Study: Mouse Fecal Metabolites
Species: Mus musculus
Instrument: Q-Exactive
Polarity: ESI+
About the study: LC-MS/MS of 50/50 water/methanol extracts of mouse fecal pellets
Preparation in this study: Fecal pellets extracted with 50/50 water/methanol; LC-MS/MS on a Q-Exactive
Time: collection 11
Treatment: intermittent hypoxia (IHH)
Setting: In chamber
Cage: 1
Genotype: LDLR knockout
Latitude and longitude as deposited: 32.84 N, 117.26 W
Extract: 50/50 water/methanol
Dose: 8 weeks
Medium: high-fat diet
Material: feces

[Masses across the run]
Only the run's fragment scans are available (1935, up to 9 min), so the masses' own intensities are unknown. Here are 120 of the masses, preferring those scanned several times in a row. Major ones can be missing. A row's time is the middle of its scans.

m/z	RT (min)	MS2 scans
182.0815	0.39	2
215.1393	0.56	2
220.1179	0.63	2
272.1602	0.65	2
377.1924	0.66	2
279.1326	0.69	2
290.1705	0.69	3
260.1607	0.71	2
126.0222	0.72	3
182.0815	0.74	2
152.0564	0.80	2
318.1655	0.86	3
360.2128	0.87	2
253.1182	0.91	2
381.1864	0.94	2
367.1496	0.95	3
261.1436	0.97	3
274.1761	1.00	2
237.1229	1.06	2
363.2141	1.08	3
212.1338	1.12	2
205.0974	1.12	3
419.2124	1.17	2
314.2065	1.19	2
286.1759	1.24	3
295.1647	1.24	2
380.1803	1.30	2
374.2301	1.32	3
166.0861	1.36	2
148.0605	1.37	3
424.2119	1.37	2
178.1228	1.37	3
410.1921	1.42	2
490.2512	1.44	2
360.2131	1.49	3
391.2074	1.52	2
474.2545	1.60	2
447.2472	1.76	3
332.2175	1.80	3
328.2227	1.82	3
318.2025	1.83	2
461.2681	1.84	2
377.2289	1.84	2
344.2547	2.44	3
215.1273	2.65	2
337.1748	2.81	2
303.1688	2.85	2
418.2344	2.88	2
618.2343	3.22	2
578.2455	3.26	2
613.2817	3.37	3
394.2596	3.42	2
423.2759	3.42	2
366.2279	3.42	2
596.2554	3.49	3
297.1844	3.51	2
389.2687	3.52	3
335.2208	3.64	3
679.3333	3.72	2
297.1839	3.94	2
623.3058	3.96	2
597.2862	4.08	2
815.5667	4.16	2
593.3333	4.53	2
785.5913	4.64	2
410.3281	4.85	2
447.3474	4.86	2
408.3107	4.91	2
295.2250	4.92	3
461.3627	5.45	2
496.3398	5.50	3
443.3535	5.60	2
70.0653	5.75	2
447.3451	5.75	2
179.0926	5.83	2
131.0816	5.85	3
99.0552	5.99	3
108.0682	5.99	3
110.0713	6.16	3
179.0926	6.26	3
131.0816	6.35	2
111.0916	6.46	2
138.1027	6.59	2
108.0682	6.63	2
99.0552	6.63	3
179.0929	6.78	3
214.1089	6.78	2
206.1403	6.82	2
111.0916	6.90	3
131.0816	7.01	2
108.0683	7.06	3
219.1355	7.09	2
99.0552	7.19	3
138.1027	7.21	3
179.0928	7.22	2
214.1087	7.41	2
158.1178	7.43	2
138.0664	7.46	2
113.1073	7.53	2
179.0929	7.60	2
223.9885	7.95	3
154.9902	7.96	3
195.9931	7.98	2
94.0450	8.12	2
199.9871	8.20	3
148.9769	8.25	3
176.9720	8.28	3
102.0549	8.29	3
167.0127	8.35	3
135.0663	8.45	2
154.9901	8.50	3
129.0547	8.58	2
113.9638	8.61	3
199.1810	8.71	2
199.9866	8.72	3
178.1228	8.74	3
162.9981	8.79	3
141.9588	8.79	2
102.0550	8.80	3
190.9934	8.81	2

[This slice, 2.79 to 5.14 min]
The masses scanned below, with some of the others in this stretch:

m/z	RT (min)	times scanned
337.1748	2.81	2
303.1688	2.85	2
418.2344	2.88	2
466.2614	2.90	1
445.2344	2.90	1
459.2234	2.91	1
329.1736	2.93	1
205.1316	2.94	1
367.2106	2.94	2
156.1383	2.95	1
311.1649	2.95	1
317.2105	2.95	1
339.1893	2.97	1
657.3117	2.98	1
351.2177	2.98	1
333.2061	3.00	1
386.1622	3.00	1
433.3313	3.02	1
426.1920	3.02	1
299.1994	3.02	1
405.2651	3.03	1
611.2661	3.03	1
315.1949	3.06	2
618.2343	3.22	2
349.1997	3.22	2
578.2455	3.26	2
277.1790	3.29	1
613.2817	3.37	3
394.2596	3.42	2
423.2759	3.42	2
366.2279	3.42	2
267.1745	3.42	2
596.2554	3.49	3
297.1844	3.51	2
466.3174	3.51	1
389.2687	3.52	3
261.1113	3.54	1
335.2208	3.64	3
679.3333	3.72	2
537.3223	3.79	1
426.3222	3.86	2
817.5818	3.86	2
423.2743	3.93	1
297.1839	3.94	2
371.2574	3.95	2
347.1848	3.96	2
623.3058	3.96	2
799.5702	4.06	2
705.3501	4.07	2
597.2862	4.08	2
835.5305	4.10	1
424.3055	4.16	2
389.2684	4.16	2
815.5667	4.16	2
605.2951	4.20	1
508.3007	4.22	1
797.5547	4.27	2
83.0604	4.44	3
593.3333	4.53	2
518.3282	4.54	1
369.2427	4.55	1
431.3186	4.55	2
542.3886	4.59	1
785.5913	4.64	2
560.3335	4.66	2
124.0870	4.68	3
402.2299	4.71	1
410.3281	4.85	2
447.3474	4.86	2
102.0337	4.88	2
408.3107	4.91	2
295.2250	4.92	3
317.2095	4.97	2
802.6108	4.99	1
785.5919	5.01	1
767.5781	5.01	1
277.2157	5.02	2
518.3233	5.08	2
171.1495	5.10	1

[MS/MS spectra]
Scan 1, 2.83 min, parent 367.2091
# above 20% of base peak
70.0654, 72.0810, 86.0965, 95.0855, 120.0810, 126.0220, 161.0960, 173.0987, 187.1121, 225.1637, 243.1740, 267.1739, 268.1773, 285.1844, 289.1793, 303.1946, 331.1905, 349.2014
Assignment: Mass differences fit CH2O2 + H2O to 303.1946. Fragments with one fitting formula: 120.0810 C8H10N+, 95.0855 C7H11+, 86.0965 C5H12N+, 72.0810 C4H10N+, 70.0654 C4H8N+. Often a marker: 120.0810 (phenylalanine immonium), 86.0965 (leucine or isoleucine immonium), 70.0654 (proline immonium); isomers are possible.

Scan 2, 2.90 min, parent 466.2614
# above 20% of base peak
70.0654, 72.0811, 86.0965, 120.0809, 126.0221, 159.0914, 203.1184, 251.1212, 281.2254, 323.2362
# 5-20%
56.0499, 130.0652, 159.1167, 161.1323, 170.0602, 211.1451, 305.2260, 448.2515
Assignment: Ion formula C25H40NO5S+; adduct and structure open. Likely class: Steroids and steroid derivatives. A better scan would help confirm this.
Fragment ions: 56.0499 = C3H6N+; 70.0654 = C4H8N+; 72.0811 = C4H10N+; 86.0965 = C5H12N+; 120.0809 = C8H10N+; 126.0221 = C2H8NO3S+; 130.0652 = C9H8N+; 159.1167 = C12H15+; 161.1323 = C12H17+; 170.0602 = C11H8NO+; 281.2254 = C21H29+ loss of C4H11NO5S; 305.2260 = C23H29+; 323.2362 = C23H31O+; 448.2515 = C25H38NO4S+ loss of H2O

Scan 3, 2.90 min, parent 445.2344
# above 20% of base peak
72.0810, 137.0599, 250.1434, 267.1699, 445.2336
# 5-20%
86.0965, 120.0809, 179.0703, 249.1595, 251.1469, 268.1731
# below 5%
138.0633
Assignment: [M+H]+ of C24H32N2O6; best candidate, uncertain: JBIR-94, COc1cc(CCC(=O)NCCCCNC(=O)CCc2ccc(O)c(OC)c2)ccc1O.
Possible structures for C24H32N2O6 [M+H]+ (probability): JBIR-94, COc1cc(CCC(=O)NCCCCNC(=O)CCc2ccc(O)c(OC)c2)ccc1O (0.69); other (0.31)
Fragment ions: 72.0810 = C4H10N+; 86.0965 = C5H12N+; 120.0809 = C8H10N+; 137.0599 = C8H9O2+; 179.0703 = C10H11O3+; 249.1595 = C14H21N2O2+ loss of C10H12O4; 250.1434 = C14H20NO3+ loss of C10H13NO3; 267.1699 = C14H23N2O3+ loss of C10H10O3; 445.2336 = C24H33N2O6+ (precursor)

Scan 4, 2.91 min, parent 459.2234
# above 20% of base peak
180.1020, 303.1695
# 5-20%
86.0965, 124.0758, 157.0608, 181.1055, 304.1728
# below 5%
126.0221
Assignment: Ranked ion formulas (unconfirmed): C23H31N4O6+ 0.12. Fragments with one fitting formula: 86.0965 C5H12N+.

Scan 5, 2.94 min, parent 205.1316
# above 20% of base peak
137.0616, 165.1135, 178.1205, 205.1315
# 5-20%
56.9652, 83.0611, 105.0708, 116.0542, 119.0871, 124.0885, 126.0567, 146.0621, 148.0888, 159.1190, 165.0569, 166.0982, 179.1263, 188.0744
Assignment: Tentative composition C10H18N2NaO+. A better scan would help confirm this.
Fragment ions: 83.0611 = C4H7N2+ loss of C6H11NaO; 105.0708 = C8H9+; 178.1205 = C9H17NNaO+ loss of HCN; 205.1315 = C10H18N2NaO+ (precursor)

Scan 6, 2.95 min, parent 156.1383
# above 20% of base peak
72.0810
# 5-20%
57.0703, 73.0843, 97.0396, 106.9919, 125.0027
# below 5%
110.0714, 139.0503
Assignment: Likely formula C9H17NO ([M+H]+, ion C9H18NO+).
Fragment ions: 57.0703 = C4H9+ loss of C5H9NO; 72.0810 = C4H10N+ loss of C5H8O

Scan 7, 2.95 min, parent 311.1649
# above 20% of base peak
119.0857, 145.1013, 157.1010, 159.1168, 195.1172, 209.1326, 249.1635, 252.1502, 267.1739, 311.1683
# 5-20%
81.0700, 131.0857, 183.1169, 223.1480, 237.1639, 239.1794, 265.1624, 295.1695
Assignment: Mass differences fit CO2 to 267.1739, C2H2O3 to 237.1639. Fragments with one fitting formula: 159.1168 C12H15+, 157.1010 C12H13+, 145.1013 C11H13+, 131.0857 C10H11+, 119.0857 C9H11+, 81.0700 C6H9+.

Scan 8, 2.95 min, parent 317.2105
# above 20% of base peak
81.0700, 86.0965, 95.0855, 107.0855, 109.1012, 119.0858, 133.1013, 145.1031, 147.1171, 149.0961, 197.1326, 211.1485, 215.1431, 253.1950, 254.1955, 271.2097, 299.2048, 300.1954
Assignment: Mass differences fit CH2O2 + H2O to 253.1950. Fragments with one fitting formula: 147.1171 C11H15+, 133.1013 C10H13+, 119.0858 C9H11+, 109.1012 C8H13+, 107.0855 C8H11+, 95.0855 C7H11+, 86.0965 C5H12N+, 81.0700 C6H9+. Often a marker: 86.0965 (leucine or isoleucine immonium); isomers are possible.

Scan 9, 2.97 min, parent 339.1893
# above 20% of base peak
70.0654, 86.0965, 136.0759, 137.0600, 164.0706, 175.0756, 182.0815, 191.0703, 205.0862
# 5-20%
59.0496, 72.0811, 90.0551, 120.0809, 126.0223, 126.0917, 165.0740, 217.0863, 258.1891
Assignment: Ranked ion formulas (unconfirmed): C17H27N2O5+ 0.12. Fragments with one fitting formula: 120.0809 C8H10N+, 90.0551 C3H8NO2+, 86.0965 C5H12N+, 72.0811 C4H10N+, 70.0654 C4H8N+, 59.0496 C3H7O+. Often a marker: 120.0809 (phenylalanine immonium), 86.0965 (leucine or isoleucine immonium), 70.0654 (proline immonium); isomers are possible.

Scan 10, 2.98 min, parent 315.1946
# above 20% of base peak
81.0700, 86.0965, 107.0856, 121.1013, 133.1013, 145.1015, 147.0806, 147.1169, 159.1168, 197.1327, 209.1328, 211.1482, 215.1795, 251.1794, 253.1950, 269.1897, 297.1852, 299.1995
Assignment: Mass differences fit H2O to 297.1852, CH2O2 to 269.1897, CH2O2 + H2O to 251.1794. Fragments with one fitting formula: 159.1168 C12H15+, 147.1169 C11H15+, 145.1015 C11H13+, 133.1013 C10H13+, 121.1013 C9H13+, 107.0856 C8H11+, 86.0965 C5H12N+, 81.0700 C6H9+. Often a marker: 86.0965 (leucine or isoleucine immonium); isomers are possible.

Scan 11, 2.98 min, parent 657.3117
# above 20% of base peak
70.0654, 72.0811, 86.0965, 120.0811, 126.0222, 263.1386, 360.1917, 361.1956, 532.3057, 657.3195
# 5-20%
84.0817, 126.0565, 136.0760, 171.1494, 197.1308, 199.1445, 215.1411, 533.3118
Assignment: Fragments with one fitting formula: 120.0811 C8H10N+, 86.0965 C5H12N+, 84.0817 C5H10N+, 72.0811 C4H10N+, 70.0654 C4H8N+. Often a marker: 120.0811 (phenylalanine immonium), 86.0965 (leucine or isoleucine immonium), 70.0654 (proline immonium); isomers are possible.

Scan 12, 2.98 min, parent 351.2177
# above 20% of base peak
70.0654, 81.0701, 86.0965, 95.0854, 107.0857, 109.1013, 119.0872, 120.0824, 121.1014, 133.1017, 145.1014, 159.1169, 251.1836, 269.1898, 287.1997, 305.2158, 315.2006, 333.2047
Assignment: Fragments with one fitting formula: 159.1169 C12H15+, 145.1014 C11H13+, 133.1017 C10H13+, 121.1014 C9H13+, 109.1013 C8H13+, 107.0857 C8H11+, 95.0854 C7H11+, 86.0965 C5H12N+, 81.0701 C6H9+, 70.0654 C4H8N+. Often a marker: 86.0965 (leucine or isoleucine immonium), 70.0654 (proline immonium); isomers are possible.

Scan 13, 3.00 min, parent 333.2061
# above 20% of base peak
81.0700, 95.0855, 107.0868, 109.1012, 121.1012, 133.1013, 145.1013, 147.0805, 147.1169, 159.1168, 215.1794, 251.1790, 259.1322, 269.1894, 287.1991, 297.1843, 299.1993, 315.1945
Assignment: Mass differences fit H2O to 315.1945, 2 H2O to 297.1843, CH2O2 + H2O to 269.1894. Fragments with one fitting formula: 159.1168 C12H15+, 147.1169 C11H15+, 145.1013 C11H13+, 133.1013 C10H13+, 121.1012 C9H13+, 109.1012 C8H13+, 107.0868 C8H11+, 95.0855 C7H11+, 81.0700 C6H9+.

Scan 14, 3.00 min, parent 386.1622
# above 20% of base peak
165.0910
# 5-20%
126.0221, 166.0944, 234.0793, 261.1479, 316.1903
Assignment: [M+H]+ of C18H27NO6S; best candidate, uncertain: alpha-CEHC taurine, Cc1c(C)c2c(c(C)c1O)CCC(C)(CCC(=O)NCCS(=O)(=O)O)O2.
Possible structures for C18H27NO6S [M+H]+ (probability): alpha-CEHC taurine, Cc1c(C)c2c(c(C)c1O)CCC(C)(CCC(=O)NCCS(=O)(=O)O)O2 (0.68); other (0.32)
Fragment ions: 126.0221 = C2H8NO3S+; 165.0910 = C10H13O2+; 234.0793 = C9H16NO4S+ loss of C9H12O2; 261.1479 = C16H21O3+ loss of C2H7NO3S

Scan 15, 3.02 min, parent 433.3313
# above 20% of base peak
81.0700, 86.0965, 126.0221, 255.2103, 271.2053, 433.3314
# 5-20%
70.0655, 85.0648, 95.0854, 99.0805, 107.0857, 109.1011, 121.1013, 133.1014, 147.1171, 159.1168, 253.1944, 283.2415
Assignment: Fragments with one fitting formula: 159.1168 C12H15+, 147.1171 C11H15+, 133.1014 C10H13+, 121.1013 C9H13+, 109.1011 C8H13+, 107.0857 C8H11+, 95.0854 C7H11+, 86.0965 C5H12N+, 81.0700 C6H9+, 70.0655 C4H8N+. Often a marker: 86.0965 (leucine or isoleucine immonium), 70.0655 (proline immonium); isomers are possible.

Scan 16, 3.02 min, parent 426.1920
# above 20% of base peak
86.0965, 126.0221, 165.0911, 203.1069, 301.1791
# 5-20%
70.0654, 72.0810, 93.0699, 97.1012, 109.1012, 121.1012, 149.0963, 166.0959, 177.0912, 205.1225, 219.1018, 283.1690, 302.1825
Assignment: Tentative composition C21H32NO6S+.
Fragment ions: 70.0654 = C4H8N+; 72.0810 = C4H10N+; 86.0965 = C5H12N+; 93.0699 = C7H9+; 97.1012 = C7H13+; 109.1012 = C8H13+; 121.1012 = C9H13+; 126.0221 = C2H8NO3S+; 149.0963 = C10H13O+; 165.0911 = C10H13O2+; 177.0912 = C11H13O2+; 203.1069 = C13H15O2+; 205.1225 = C13H17O2+; 219.1018 = C13H15O3+; 283.1690 = C19H23O2+; 301.1791 = C19H25O3+ loss of C2H7NO3S

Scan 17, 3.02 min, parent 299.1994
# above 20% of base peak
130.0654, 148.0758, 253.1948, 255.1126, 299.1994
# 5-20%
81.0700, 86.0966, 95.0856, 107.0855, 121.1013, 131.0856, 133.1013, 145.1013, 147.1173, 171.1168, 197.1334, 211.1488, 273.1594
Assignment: Mass differences fit CH2O2 to 253.1948. Fragments with one fitting formula: 171.1168 C13H15+, 147.1173 C11H15+, 145.1013 C11H13+, 133.1013 C10H13+, 131.0856 C10H11+, 121.1013 C9H13+, 107.0855 C8H11+, 95.0856 C7H11+, 86.0966 C5H12N+, 81.0700 C6H9+.

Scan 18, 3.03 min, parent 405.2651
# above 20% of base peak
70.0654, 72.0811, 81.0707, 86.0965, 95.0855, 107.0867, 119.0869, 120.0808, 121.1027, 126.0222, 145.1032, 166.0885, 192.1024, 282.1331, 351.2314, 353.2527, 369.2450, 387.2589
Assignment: Mass differences fit 2 H2O to 369.2450. Fragments with one fitting formula: 120.0808 C8H10N+, 107.0867 C8H11+, 95.0855 C7H11+, 86.0965 C5H12N+, 81.0707 C6H9+, 72.0811 C4H10N+, 70.0654 C4H8N+. Often a marker: 120.0808 (phenylalanine immonium), 86.0965 (leucine or isoleucine immonium), 70.0654 (proline immonium); isomers are possible.

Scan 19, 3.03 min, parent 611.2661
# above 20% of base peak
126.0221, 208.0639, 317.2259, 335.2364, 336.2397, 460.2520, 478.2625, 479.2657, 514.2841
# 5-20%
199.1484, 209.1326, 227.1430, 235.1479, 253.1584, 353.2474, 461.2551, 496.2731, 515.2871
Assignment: Likely formula C26H43NO10S2 ([M+NH4]+, ion C26H47N2O10S2+). Likely class: Steroids and steroid derivatives.
Fragment ions: 126.0221 = C2H8NO3S+; 199.1484 = C15H19+; 208.0639 = C7H14NO4S+; 227.1430 = C16H19O+; 496.2731 = C23H46NO6S2+ loss of C3HNO4; 514.2841 = C26H44NO7S+ loss of H3NO3S

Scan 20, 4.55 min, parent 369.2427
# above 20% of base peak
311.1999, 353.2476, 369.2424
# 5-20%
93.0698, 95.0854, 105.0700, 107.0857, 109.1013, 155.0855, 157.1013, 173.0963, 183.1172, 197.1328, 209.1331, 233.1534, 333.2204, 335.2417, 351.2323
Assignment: Tentative composition C24H33O3+. A better scan would help confirm this.
Fragment ions: 93.0698 = C7H9+; 95.0854 = C7H11+; 105.0700 = C8H9+; 107.0857 = C8H11+; 109.1013 = C8H13+; 155.0855 = C12H11+; 157.1013 = C12H13+; 173.0963 = C12H13O+ loss of C12H20O2; 183.1172 = C14H15+ loss of C10H18O3; 197.1328 = C15H17+ loss of C9H16O3; 209.1331 = C16H17+ loss of C8H16O3; 233.1534 = C15H21O2+ loss of C9H12O; 311.1999 = C21H27O2+ loss of C3H6O; 333.2204 = C24H29O+ loss of 2 H2O; 351.2323 = C24H31O2+ loss of H2O; 369.2424 = C24H33O3+ (precursor)

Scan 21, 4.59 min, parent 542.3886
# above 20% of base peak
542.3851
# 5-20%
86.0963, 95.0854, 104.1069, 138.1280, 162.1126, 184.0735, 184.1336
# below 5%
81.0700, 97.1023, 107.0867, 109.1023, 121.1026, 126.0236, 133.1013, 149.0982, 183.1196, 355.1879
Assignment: Fragments with one fitting formula: 138.1280 C9H16N+, 133.1013 C10H13+, 109.1023 C8H13+, 107.0867 C8H11+, 104.1069 C5H14NO+, 97.1023 C7H13+, 95.0854 C7H11+, 86.0963 C5H12N+, 81.0700 C6H9+. Often a marker: 104.1069 (choline); isomers are possible.

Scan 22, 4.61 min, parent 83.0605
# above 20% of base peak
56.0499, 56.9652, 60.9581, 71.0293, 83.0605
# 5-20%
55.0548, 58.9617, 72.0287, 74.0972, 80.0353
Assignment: Ion formula C4H7N2+; adduct and structure open. A better scan would help confirm this.

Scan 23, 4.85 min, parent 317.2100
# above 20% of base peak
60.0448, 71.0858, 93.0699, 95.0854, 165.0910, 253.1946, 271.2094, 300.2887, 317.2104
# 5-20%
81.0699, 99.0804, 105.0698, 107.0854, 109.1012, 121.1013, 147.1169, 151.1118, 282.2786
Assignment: Likely formula C20H28O3 ([M+H]+, ion C20H29O3+).
Possible structures for C20H28O3 [M+H]+ (probability): CC(C)(O)c1ccc2c(c1)CCC1C(C)(C(=O)O)CCCC21C (0.19); CC(C)c1ccc2c(c1)C(O)CC1C(C)(C(=O)O)CCCC21C (0.13); hydroxyretinoate, CC(C=CC1=C(C)C(O)CCC1(C)C)=CC=CC(C)=CC(=O)O (0.08); 12-hydroxy-kaura-9(11),16-dien-18-oic acid, C=C1CC23CCC4C(C)(C(=O)O)CCCC4(C)C2=CC(O)C1C3 (0.08); CC1(C(=O)O)CCCC2(C)C3=CCC4CC3(C=C4CO)CCC12 (0.04); other (0.48)
Fragment ions: 71.0858 = C5H11+; 81.0699 = C6H9+; 93.0699 = C7H9+; 95.0854 = C7H11+; 99.0804 = C6H11O+; 105.0698 = C8H9+; 107.0854 = C8H11+; 109.1012 = C8H13+; 121.1013 = C9H13+ loss of C11H16O3; 147.1169 = C11H15+ loss of C9H14O3; 151.1118 = C10H15O+ loss of C10H14O2; 165.0910 = C10H13O2+ loss of C10H16O; 253.1946 = C19H25+ loss of CH2O2 + H2O; 317.2104 = C20H29O3+ (precursor)

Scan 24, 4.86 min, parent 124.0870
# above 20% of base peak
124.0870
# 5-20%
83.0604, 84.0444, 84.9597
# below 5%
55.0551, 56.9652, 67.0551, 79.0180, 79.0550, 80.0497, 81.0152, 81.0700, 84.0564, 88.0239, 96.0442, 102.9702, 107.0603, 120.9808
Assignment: Ion formula C6H10N3+; adduct and structure open. A better scan would help confirm this.

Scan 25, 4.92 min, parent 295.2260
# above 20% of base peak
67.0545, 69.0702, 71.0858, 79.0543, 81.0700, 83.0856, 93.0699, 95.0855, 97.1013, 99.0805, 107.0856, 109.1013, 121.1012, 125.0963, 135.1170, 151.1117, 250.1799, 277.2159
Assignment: Ion formula C18H31O3+; adduct and structure open. A better scan would help confirm this.
Fragment ions: 67.0545 = C5H7+; 69.0702 = C5H9+; 71.0858 = C5H11+; 79.0543 = C6H7+; 81.0700 = C6H9+; 83.0856 = C6H11+; 93.0699 = C7H9+; 95.0855 = C7H11+; 97.1013 = C7H13+ loss of C11H18O3; 99.0805 = C6H11O+ loss of C12H20O2; 107.0856 = C8H11+ loss of C10H20O3; 109.1013 = C8H13+ loss of C10H18O3; 121.1012 = C9H13+ loss of C9H18O3; 125.0963 = C8H13O+ loss of C10H18O2; 135.1170 = C10H15+ loss of C8H16O3; 151.1117 = C10H15O+ loss of C8H16O2; 277.2159 = C18H29O2+ loss of H2O

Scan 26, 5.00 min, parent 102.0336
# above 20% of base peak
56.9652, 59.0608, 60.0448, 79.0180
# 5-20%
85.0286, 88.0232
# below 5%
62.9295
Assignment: No confident match or formula.

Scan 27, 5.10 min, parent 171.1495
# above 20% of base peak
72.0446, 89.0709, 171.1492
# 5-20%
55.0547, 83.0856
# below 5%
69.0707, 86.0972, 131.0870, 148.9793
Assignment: Likely formula C9H18N2O ([M+H]+, ion C9H19N2O+).
Possible structures for C9H18N2O [M+H]+ (probability): 3-Cyclohexyl-1,1-dimethylurea, CN(C)C(=O)NC1CCCCC1 (0.16); other (0.84)
Fragment ions: 55.0547 = C4H7+ loss of C5H12N2O; 69.0707 = C5H9+ loss of C4H10N2O; 72.0446 = C3H6NO+ loss of C6H13N; 83.0856 = C6H11+ loss of C3H8N2O; 86.0972 = C5H12N+ loss of C4H7NO; 89.0709 = C3H9N2O+ loss of C6H10; 171.1492 = C9H19N2O+ (precursor)

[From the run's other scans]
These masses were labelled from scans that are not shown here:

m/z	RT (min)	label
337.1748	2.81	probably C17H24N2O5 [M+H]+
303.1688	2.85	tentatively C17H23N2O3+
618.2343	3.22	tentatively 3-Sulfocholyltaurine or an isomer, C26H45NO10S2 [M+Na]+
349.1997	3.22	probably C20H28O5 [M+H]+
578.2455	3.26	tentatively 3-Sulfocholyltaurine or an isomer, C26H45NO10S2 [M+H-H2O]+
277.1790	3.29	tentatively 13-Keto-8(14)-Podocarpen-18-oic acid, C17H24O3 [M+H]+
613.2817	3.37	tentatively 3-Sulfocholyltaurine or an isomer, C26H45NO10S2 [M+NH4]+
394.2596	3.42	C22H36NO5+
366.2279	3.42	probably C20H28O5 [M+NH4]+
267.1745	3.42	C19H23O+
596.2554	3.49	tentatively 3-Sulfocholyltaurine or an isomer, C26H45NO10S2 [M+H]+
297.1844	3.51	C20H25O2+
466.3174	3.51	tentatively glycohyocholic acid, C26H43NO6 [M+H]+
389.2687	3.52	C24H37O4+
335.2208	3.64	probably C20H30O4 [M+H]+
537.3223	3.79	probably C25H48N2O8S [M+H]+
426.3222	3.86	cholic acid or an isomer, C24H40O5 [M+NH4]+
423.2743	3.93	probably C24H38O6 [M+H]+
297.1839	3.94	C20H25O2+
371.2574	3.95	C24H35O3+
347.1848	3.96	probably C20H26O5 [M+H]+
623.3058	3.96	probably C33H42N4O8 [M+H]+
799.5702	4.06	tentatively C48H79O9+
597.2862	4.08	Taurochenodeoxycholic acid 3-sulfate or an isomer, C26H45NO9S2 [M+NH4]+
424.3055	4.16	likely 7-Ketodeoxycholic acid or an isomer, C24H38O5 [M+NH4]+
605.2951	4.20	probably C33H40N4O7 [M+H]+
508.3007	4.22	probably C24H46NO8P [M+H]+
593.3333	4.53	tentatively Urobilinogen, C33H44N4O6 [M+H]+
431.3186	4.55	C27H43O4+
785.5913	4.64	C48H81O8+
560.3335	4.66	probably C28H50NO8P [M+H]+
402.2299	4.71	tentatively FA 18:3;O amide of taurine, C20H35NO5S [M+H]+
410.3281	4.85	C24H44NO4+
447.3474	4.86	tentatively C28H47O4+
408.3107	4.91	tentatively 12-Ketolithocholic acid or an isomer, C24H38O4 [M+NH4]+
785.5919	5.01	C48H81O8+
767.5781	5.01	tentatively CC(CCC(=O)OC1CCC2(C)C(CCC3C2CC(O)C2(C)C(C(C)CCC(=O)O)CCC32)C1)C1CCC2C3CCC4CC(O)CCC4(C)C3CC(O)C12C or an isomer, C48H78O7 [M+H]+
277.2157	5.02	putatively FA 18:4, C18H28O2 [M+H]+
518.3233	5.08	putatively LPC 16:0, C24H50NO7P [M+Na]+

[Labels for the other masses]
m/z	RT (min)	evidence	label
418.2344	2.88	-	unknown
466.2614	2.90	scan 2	probably C25H40NO5S+
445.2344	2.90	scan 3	tentatively JBIR-94, C24H32N2O6 [M+H]+
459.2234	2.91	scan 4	unknown
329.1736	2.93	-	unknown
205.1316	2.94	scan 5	tentatively C10H18N2NaO+
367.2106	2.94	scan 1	unknown
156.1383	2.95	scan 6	probably C9H17NO [M+H]+
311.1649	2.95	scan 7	unknown
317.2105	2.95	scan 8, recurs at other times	unknown (perhaps background, or a peak's tail)
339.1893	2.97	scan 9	unknown
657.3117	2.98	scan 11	unknown
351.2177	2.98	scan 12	unknown
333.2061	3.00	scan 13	unknown
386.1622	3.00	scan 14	tentatively alpha-CEHC taurine, C18H27NO6S [M+H]+
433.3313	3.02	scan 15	unknown
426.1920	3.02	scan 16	tentatively C21H32NO6S+
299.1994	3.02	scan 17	unknown
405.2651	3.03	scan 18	unknown
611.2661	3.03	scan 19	probably C26H43NO10S2 [M+NH4]+
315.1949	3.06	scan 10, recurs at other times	unknown (perhaps background, or a peak's tail)
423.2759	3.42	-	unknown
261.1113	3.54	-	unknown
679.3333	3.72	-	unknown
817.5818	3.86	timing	probably [2M+H]+ of the molecule that gives 426.3222 (cholic acid or an isomer)
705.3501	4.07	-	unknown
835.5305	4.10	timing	probably [2M+Na]+ of the molecule that gives 424.3055 (likely 7-Ketodeoxycholic acid or an isomer)
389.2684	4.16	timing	probably [M+H-H2O]+ of the molecule that gives 424.3055 (likely 7-Ketodeoxycholic acid or an isomer)
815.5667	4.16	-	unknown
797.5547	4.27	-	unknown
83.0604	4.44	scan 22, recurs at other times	probably C4H7N2+ (perhaps background, or a peak's tail)
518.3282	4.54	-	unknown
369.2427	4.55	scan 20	tentatively C24H33O3+
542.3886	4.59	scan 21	unknown
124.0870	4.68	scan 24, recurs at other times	probably C6H10N3+ (perhaps background, or a peak's tail)
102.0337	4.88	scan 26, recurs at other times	unknown (perhaps background, or a peak's tail)
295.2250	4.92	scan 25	probably C18H31O3+
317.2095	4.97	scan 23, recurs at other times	probably C20H28O3 [M+H]+ (perhaps background, or a peak's tail)
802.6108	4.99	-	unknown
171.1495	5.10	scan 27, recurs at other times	probably C9H18N2O [M+H]+ (perhaps background, or a peak's tail)

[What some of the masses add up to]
- At 3.86 min, 2 masses probably come from one molecule, cholic acid or an isomer (C24H40O5): 426.3222 [M+NH4]+ and 817.5818 [2M+H]+.
- At 4.16 min, 3 masses probably come from one molecule, likely 7-Ketodeoxycholic acid or an isomer (C24H38O5): 424.3055 [M+NH4]+, 389.2684 [M+H-H2O]+ and 835.5305 [2M+Na]+.